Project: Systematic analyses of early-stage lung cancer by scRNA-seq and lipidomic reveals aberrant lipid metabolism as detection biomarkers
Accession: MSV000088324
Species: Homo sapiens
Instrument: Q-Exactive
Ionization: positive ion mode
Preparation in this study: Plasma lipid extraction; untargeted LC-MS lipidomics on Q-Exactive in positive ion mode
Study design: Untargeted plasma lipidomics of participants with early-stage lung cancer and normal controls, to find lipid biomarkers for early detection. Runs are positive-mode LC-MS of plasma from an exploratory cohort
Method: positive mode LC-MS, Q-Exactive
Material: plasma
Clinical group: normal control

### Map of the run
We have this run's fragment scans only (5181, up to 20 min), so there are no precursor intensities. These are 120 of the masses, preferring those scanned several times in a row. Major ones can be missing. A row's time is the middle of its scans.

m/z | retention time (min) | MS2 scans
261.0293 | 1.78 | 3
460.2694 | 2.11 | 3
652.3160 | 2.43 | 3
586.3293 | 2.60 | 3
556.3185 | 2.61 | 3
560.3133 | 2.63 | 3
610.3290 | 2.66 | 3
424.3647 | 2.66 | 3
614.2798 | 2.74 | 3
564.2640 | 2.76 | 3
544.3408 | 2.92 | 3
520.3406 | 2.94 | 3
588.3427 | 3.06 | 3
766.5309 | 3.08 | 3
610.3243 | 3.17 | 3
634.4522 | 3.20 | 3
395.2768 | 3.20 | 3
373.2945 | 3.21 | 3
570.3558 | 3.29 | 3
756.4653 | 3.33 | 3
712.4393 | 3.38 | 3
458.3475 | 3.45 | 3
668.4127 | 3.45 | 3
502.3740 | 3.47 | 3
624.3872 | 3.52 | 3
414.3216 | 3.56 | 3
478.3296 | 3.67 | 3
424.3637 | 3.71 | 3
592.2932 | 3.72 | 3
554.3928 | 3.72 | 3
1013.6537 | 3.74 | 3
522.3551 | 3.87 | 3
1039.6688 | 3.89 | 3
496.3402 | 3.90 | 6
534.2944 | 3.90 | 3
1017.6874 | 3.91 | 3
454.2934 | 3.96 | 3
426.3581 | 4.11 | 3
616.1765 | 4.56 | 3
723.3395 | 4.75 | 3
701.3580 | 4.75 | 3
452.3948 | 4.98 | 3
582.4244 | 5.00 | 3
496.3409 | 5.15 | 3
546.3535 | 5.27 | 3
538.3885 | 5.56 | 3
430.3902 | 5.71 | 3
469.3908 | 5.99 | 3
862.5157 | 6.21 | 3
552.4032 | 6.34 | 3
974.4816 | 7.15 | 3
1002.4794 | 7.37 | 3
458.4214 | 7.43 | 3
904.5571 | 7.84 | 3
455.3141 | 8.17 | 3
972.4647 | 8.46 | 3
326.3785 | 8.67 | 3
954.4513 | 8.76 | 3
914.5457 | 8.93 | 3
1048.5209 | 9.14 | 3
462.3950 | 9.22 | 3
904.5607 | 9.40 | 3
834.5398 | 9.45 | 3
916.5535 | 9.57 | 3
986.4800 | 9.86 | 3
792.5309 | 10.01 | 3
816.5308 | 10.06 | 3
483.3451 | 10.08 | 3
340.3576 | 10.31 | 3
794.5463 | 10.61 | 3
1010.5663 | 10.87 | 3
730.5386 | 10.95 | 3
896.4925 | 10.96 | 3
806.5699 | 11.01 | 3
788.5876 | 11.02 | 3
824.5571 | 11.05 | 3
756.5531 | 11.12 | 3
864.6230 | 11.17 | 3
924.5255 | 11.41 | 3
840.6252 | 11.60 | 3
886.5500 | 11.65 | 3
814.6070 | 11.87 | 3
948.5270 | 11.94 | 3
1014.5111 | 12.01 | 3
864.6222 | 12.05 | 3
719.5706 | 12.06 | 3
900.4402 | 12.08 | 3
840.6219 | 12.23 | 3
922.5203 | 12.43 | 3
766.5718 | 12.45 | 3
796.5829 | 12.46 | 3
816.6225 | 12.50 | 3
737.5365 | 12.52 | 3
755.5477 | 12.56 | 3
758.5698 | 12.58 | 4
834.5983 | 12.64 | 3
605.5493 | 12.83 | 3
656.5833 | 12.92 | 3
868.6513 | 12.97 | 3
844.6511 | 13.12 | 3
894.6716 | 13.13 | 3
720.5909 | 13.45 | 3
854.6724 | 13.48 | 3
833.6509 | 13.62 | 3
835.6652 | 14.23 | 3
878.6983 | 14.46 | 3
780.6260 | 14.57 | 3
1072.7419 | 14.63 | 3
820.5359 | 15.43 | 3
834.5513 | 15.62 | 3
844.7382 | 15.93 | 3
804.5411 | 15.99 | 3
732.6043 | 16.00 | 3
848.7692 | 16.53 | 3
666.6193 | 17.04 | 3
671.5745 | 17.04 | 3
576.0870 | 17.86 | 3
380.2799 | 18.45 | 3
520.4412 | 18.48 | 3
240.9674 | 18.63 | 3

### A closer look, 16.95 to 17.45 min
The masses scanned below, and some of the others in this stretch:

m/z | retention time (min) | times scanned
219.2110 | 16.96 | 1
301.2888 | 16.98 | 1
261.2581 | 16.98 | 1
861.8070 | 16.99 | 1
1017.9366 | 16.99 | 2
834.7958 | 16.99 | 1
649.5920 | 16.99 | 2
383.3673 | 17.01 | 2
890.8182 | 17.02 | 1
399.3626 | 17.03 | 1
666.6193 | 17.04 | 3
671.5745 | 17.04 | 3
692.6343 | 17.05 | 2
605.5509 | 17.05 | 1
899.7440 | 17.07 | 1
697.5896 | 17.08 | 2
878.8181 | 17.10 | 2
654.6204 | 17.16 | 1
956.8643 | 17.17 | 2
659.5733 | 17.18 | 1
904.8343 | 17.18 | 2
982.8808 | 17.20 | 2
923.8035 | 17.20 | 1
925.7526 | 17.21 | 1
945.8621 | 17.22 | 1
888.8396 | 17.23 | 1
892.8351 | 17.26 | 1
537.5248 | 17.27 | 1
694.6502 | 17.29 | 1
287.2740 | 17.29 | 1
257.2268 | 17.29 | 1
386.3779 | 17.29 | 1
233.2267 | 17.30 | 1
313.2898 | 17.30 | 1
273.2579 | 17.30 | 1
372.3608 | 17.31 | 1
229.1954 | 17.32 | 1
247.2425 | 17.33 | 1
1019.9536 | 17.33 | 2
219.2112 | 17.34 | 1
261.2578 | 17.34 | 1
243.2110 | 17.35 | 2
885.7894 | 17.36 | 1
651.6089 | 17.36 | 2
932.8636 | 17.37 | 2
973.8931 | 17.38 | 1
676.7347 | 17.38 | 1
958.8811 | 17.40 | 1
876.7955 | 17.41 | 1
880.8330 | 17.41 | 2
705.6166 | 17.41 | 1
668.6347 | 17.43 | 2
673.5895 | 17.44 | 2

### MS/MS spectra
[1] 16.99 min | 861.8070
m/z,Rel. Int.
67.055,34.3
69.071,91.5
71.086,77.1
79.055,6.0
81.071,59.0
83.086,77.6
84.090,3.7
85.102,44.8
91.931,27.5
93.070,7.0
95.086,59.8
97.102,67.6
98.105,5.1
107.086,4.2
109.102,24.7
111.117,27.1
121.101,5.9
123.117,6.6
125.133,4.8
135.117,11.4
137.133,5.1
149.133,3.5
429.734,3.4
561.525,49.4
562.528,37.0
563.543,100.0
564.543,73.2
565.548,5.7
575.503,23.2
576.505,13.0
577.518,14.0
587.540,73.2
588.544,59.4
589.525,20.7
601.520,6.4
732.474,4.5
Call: Ion formula probably C55H106NO5+.

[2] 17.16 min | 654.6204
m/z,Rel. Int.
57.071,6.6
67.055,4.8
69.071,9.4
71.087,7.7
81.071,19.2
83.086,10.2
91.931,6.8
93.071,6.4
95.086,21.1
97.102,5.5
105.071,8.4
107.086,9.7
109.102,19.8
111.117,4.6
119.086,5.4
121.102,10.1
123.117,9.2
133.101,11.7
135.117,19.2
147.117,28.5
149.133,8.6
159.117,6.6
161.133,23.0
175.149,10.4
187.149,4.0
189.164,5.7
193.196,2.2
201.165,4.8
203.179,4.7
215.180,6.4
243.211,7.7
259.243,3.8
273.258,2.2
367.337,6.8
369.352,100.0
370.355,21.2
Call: Fragments are those of a cholesteryl ester. Mass fits CE 17:1, C44H76O2, as [M+NH4]+. Double-bond position and branching are not determined.

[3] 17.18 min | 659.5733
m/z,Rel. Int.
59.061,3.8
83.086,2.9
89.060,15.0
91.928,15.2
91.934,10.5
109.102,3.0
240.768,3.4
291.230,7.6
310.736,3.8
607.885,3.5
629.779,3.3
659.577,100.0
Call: Comes out with scan 2, and together they fit one molecule, C44H76O2, as [M+NH4]+ there and [M+Na]+ here. The ion is then C44H76NaO2+.

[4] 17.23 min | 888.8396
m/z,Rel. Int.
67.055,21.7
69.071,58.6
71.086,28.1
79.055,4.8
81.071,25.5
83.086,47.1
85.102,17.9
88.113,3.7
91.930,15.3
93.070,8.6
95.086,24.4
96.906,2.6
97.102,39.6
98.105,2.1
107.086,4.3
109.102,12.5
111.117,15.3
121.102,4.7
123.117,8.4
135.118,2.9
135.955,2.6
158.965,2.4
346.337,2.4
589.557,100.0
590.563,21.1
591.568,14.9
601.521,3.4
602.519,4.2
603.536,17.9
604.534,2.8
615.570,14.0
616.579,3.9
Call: Ion formula probably C57H110NO5+.

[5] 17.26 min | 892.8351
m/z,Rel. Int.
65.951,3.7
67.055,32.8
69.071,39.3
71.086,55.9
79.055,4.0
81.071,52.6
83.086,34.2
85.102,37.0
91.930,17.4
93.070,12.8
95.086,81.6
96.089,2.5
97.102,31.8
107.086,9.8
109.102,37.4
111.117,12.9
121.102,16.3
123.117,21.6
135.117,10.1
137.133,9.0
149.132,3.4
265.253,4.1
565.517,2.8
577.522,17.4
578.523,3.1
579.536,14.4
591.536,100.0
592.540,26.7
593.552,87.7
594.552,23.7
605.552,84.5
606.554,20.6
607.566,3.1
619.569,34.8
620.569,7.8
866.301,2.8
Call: Assigned product ions: 605.552 C39H73O4+, 593.552 C38H73O4+, 591.536 C38H71O4+. Composition C56H110NO6+; not identified further. Confidence 1.00.

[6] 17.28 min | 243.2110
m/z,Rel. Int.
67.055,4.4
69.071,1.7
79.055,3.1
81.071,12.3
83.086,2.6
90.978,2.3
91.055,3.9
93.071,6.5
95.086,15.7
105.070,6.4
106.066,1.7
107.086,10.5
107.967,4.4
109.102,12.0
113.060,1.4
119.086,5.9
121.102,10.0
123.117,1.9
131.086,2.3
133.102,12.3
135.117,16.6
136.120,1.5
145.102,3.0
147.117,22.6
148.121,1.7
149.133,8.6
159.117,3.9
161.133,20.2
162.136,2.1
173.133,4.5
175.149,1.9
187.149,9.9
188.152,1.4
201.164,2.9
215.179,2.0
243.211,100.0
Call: Fragments: 161.133 C12H17+, 147.117 C11H15+, 135.117 C10H15+, 95.086 C7H11+. Composition C18H27+; not identified further. Confidence 1.00.

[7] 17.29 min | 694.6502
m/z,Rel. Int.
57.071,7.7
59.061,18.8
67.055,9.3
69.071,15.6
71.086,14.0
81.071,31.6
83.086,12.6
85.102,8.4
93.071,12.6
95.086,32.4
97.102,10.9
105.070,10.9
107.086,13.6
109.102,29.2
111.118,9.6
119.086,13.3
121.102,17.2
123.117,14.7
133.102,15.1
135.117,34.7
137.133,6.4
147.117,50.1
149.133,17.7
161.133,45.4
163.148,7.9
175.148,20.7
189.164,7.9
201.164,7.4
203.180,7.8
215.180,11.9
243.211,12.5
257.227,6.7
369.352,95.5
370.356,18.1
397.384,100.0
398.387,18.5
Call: Peaks explained: 397.384 C29H49+, 369.352 C27H45+, 161.133 C12H17+, 147.117 C11H15+, 135.117 C10H15+, 95.086 C7H11+. Lipid: CE 20:2 (C47H80O2, [M+NH4]+).

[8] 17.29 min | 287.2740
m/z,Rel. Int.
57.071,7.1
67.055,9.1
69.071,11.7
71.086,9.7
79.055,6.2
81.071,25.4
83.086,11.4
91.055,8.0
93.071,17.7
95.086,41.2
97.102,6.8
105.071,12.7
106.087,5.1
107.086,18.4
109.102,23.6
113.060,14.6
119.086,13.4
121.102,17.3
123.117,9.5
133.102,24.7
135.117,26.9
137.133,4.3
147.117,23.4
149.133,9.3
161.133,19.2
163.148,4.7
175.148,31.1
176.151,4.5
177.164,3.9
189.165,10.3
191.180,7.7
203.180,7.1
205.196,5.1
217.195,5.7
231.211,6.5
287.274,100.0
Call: Assigned ions: 175.148 C13H19+, 135.117 C10H15+, 133.102 C10H13+, 109.102 C8H13+, 95.086 C7H11+, 81.071 C6H9+. Composition C21H35+; not identified further. Confidence 0.99.

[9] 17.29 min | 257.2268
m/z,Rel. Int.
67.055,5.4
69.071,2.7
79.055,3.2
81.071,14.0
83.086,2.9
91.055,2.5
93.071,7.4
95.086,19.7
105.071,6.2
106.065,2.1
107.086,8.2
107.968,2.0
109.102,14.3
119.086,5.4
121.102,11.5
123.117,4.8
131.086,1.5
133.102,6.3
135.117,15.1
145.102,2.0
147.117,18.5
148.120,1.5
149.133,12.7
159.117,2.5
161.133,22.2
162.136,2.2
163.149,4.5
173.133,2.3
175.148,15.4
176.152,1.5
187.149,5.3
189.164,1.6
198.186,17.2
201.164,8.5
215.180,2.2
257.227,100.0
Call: Assigned product ions: 175.148 C13H19+, 161.133 C12H17+, 147.117 C11H15+, 95.086 C7H11+. Composition C19H29+; not identified further. Confidence 1.00. Class: Steroids and steroid derivatives.
Chance of each structure:
- Androstane-3,17-diol, CC12CCC3C(CCC4CC(O)CCC43C)C1CCC2O as [M+H-2H2O]+: 17%
- CC12CCCC1C1CC=C3CC(O)CCC3(C)C1CC2 as [M+H-H2O]+: 9%
- CC12CCCC=C1CCC1C2CCC2(C)C(O)CCC12 as [M+H-H2O]+: 9%
- something else: 65%

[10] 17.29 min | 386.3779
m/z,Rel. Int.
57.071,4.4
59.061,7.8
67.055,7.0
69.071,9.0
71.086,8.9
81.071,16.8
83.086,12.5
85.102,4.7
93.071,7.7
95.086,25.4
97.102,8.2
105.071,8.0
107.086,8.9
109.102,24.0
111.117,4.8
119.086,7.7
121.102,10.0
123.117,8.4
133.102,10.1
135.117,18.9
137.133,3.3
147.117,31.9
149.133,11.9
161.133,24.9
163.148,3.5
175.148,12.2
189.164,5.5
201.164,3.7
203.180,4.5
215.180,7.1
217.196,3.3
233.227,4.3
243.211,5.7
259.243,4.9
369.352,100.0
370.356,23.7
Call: Composition C27H48N+; not identified further. Confidence 1.00. Class: Steroids and steroid derivatives.

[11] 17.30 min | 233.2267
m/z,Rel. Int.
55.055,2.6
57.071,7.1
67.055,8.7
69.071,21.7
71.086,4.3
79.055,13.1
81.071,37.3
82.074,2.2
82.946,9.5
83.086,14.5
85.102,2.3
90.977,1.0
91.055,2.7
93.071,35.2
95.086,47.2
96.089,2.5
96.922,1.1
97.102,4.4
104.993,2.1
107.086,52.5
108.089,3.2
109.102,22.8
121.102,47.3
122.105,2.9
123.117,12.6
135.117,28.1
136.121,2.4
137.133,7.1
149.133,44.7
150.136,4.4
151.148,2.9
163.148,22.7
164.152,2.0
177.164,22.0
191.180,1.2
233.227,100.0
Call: Composition C17H29+; not identified further. Confidence 1.00.
Chance of each structure for C17H30O [M+H-H2O]+:
- heptadeca-7,9,12-trien-6-ol, CCCCC=CCC=CC=CC(O)CCCCC: 11%
- C=CCCCCCC(O)C=CC=CCCCCC (in silico): 4%
- something else: 85%

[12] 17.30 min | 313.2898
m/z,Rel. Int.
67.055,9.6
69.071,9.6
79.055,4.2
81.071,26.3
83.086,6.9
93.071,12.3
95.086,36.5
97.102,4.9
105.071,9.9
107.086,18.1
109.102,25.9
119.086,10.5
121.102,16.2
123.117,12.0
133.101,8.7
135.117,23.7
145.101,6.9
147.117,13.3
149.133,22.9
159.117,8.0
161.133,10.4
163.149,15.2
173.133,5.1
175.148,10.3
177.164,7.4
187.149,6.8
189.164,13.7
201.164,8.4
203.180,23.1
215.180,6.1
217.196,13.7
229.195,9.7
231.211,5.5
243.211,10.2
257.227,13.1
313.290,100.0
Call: Composition C23H37+; not identified further. Confidence 0.90.

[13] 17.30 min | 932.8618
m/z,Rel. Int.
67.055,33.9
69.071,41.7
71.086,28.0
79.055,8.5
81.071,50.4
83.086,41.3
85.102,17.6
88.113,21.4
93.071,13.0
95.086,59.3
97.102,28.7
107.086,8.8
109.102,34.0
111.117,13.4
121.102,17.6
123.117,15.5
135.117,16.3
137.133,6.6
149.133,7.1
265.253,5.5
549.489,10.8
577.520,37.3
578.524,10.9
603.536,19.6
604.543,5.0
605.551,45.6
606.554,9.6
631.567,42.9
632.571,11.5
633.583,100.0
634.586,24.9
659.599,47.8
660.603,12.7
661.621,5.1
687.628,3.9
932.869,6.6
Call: Assigned product ions: 659.599 C43H79O4+, 633.583 C41H77O4+, 95.086 C7H11+, 81.071 C6H9+. Composition C59H114NO6+; not identified further. Confidence 1.00.

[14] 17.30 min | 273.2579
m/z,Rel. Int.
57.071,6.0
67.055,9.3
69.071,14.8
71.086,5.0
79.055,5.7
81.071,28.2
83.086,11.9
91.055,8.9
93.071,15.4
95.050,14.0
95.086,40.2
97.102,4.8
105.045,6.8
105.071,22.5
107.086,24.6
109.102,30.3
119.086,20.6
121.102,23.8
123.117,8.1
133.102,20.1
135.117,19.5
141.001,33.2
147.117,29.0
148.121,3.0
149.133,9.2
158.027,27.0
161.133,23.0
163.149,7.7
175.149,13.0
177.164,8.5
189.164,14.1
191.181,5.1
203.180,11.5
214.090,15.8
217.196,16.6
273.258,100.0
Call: Composition C20H33+; not identified further. Confidence 1.00.

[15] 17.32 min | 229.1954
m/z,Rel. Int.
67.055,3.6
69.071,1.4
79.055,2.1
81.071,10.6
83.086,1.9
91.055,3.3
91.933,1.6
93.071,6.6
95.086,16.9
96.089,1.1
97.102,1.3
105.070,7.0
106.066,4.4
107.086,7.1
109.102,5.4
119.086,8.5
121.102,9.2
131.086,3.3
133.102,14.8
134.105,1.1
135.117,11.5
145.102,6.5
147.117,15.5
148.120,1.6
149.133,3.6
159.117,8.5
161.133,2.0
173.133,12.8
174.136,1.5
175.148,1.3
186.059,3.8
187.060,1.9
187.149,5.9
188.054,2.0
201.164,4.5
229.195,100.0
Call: Composition C17H25+; not identified further. Confidence 0.99.

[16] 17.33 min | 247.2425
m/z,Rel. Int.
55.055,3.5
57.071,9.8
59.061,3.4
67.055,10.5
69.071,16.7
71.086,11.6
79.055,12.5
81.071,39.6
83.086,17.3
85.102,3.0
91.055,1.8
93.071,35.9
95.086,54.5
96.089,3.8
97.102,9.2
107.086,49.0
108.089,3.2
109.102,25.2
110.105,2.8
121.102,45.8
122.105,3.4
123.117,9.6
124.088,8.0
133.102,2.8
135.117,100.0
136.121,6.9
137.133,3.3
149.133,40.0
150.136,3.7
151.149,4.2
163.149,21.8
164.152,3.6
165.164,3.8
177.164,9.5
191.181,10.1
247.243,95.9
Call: Assigned ions: 135.117 C10H15+, 95.086 C7H11+. Composition C18H31+; not identified further. Confidence 1.00.

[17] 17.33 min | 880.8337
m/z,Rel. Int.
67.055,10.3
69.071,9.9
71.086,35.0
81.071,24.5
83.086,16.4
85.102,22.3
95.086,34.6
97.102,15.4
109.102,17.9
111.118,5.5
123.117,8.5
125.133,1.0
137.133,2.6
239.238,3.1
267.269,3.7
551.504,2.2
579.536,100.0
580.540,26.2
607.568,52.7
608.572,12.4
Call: Lipid: TG 52:0 (C55H106O6, [M+NH4]+).

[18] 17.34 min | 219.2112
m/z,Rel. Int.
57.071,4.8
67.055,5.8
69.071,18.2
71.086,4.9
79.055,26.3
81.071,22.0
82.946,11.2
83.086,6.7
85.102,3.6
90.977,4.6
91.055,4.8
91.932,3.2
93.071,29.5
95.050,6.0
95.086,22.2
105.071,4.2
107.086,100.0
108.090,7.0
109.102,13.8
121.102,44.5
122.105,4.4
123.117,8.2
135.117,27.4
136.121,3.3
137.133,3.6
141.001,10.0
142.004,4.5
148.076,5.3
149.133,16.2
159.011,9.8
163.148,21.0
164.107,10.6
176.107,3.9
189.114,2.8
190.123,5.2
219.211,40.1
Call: Assigned product ions: 135.117 C10H15+, 121.102 C9H13+, 107.086 C8H11+, 95.086 C7H11+, 93.071 C7H9+, 79.055 C6H7+. Composition C16H27+; not identified further. Confidence 0.99.

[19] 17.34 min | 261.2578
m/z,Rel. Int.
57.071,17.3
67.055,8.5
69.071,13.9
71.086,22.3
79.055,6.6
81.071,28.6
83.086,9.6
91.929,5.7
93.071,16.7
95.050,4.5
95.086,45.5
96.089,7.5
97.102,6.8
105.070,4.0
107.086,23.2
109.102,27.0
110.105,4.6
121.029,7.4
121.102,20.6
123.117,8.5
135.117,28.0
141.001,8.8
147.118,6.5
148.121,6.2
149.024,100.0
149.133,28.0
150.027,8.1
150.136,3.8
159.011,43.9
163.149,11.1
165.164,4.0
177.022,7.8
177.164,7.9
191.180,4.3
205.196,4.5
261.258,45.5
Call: Ion formula probably C19H33+. Confidence 0.76.

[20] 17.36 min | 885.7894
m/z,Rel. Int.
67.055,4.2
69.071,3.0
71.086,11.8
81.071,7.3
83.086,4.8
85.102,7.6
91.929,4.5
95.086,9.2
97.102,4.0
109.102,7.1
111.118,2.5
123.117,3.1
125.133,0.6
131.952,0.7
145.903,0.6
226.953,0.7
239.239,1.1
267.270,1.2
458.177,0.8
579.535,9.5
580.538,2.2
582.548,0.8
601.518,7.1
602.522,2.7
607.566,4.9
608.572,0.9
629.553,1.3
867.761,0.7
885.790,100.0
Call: Comes out with scan 17, and together they fit one molecule, C55H106O6, as [M+NH4]+ there and [M+Na]+ here. The ion is then C55H106NaO6+.

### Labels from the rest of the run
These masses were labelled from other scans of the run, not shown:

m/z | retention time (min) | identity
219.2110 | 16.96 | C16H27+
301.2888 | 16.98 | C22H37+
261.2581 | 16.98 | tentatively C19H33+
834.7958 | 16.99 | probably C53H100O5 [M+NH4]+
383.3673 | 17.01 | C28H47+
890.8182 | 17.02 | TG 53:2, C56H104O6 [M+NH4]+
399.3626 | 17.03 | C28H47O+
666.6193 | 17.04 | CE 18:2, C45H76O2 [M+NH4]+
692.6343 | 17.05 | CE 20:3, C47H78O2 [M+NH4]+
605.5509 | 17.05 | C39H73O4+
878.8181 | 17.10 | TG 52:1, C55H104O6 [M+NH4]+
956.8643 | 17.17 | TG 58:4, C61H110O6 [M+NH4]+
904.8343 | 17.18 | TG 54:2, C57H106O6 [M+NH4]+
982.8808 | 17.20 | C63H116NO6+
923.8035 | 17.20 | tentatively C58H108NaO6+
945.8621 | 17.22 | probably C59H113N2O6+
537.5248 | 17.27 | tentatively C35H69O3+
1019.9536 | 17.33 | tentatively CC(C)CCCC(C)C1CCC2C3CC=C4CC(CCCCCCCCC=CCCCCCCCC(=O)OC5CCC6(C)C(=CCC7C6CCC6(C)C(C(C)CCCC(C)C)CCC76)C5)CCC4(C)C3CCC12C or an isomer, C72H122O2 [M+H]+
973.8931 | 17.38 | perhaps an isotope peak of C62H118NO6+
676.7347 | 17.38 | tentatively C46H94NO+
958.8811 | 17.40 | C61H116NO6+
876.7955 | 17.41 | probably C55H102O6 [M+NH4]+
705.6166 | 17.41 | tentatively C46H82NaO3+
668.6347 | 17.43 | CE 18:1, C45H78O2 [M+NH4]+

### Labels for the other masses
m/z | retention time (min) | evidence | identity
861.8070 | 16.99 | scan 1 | perhaps an isotope peak of C55H106NO5+
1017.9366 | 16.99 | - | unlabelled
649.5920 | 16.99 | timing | probably [M+H]+ of the molecule that gives 666.6193 (CE 18:2)
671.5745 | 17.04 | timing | probably [M+Na]+ of the molecule that gives 666.6193 (CE 18:2)
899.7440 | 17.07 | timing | probably [M+K]+ of the molecule that gives 878.8181 (TG 52:1)
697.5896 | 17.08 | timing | probably [M+Na]+ of the molecule that gives 692.6343 (CE 20:3)
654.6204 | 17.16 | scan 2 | CE 17:1, C44H76O2 [M+NH4]+
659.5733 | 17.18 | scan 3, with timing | probably [M+Na]+ of the molecule that gives 654.6204 (CE 17:1)
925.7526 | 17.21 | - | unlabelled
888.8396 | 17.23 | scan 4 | tentatively C57H110NO5+
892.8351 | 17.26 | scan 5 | C56H110NO6+
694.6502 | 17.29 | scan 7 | CE 20:2, C47H80O2 [M+NH4]+
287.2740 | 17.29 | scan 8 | C21H35+
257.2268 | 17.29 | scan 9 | C19H29+
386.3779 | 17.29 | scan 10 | C27H48N+
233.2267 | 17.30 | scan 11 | C17H29+
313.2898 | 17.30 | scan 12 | C23H37+
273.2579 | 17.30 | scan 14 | C20H33+
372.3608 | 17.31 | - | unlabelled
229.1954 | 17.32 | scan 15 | C17H25+
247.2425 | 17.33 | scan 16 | C18H31+
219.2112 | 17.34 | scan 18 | C16H27+
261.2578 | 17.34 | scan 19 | tentatively C19H33+
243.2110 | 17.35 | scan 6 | C18H27+
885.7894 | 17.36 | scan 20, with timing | probably [M+Na]+ of the molecule that gives 880.8330 (TG 52:0)
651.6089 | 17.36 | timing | probably [M+H]+ of the molecule that gives 668.6347 (CE 18:1)
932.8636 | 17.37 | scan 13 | C59H114NO6+
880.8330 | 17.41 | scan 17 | TG 52:0, C55H106O6 [M+NH4]+
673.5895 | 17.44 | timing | probably [M+Na]+ of the molecule that gives 668.6347 (CE 18:1)

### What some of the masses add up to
- At 17.04 min, 3 masses probably come from one molecule, CE 18:2 (C45H76O2): 666.6193 [M+NH4]+, 649.5920 [M+H]+ and 671.5745 [M+Na]+.
- At 17.05 min, 2 masses probably come from one molecule, CE 20:3 (C47H78O2): 692.6343 [M+NH4]+ and 697.5896 [M+Na]+.
- At 17.10 min, 2 masses probably come from one molecule, TG 52:1 (C55H104O6): 878.8181 [M+NH4]+ and 899.7440 [M+K]+.
- At 17.16 min, 2 masses probably come from one molecule, CE 17:1 (C44H76O2): 654.6204 [M+NH4]+ and 659.5733 [M+Na]+.
- At 17.41 min, 2 masses probably come from one molecule, TG 52:0 (C55H106O6): 880.8330 [M+NH4]+ and 885.7894 [M+Na]+.
- At 17.43 min, 3 masses probably come from one molecule, CE 18:1 (C45H78O2): 668.6347 [M+NH4]+, 651.6089 [M+H]+ and 673.5895 [M+Na]+.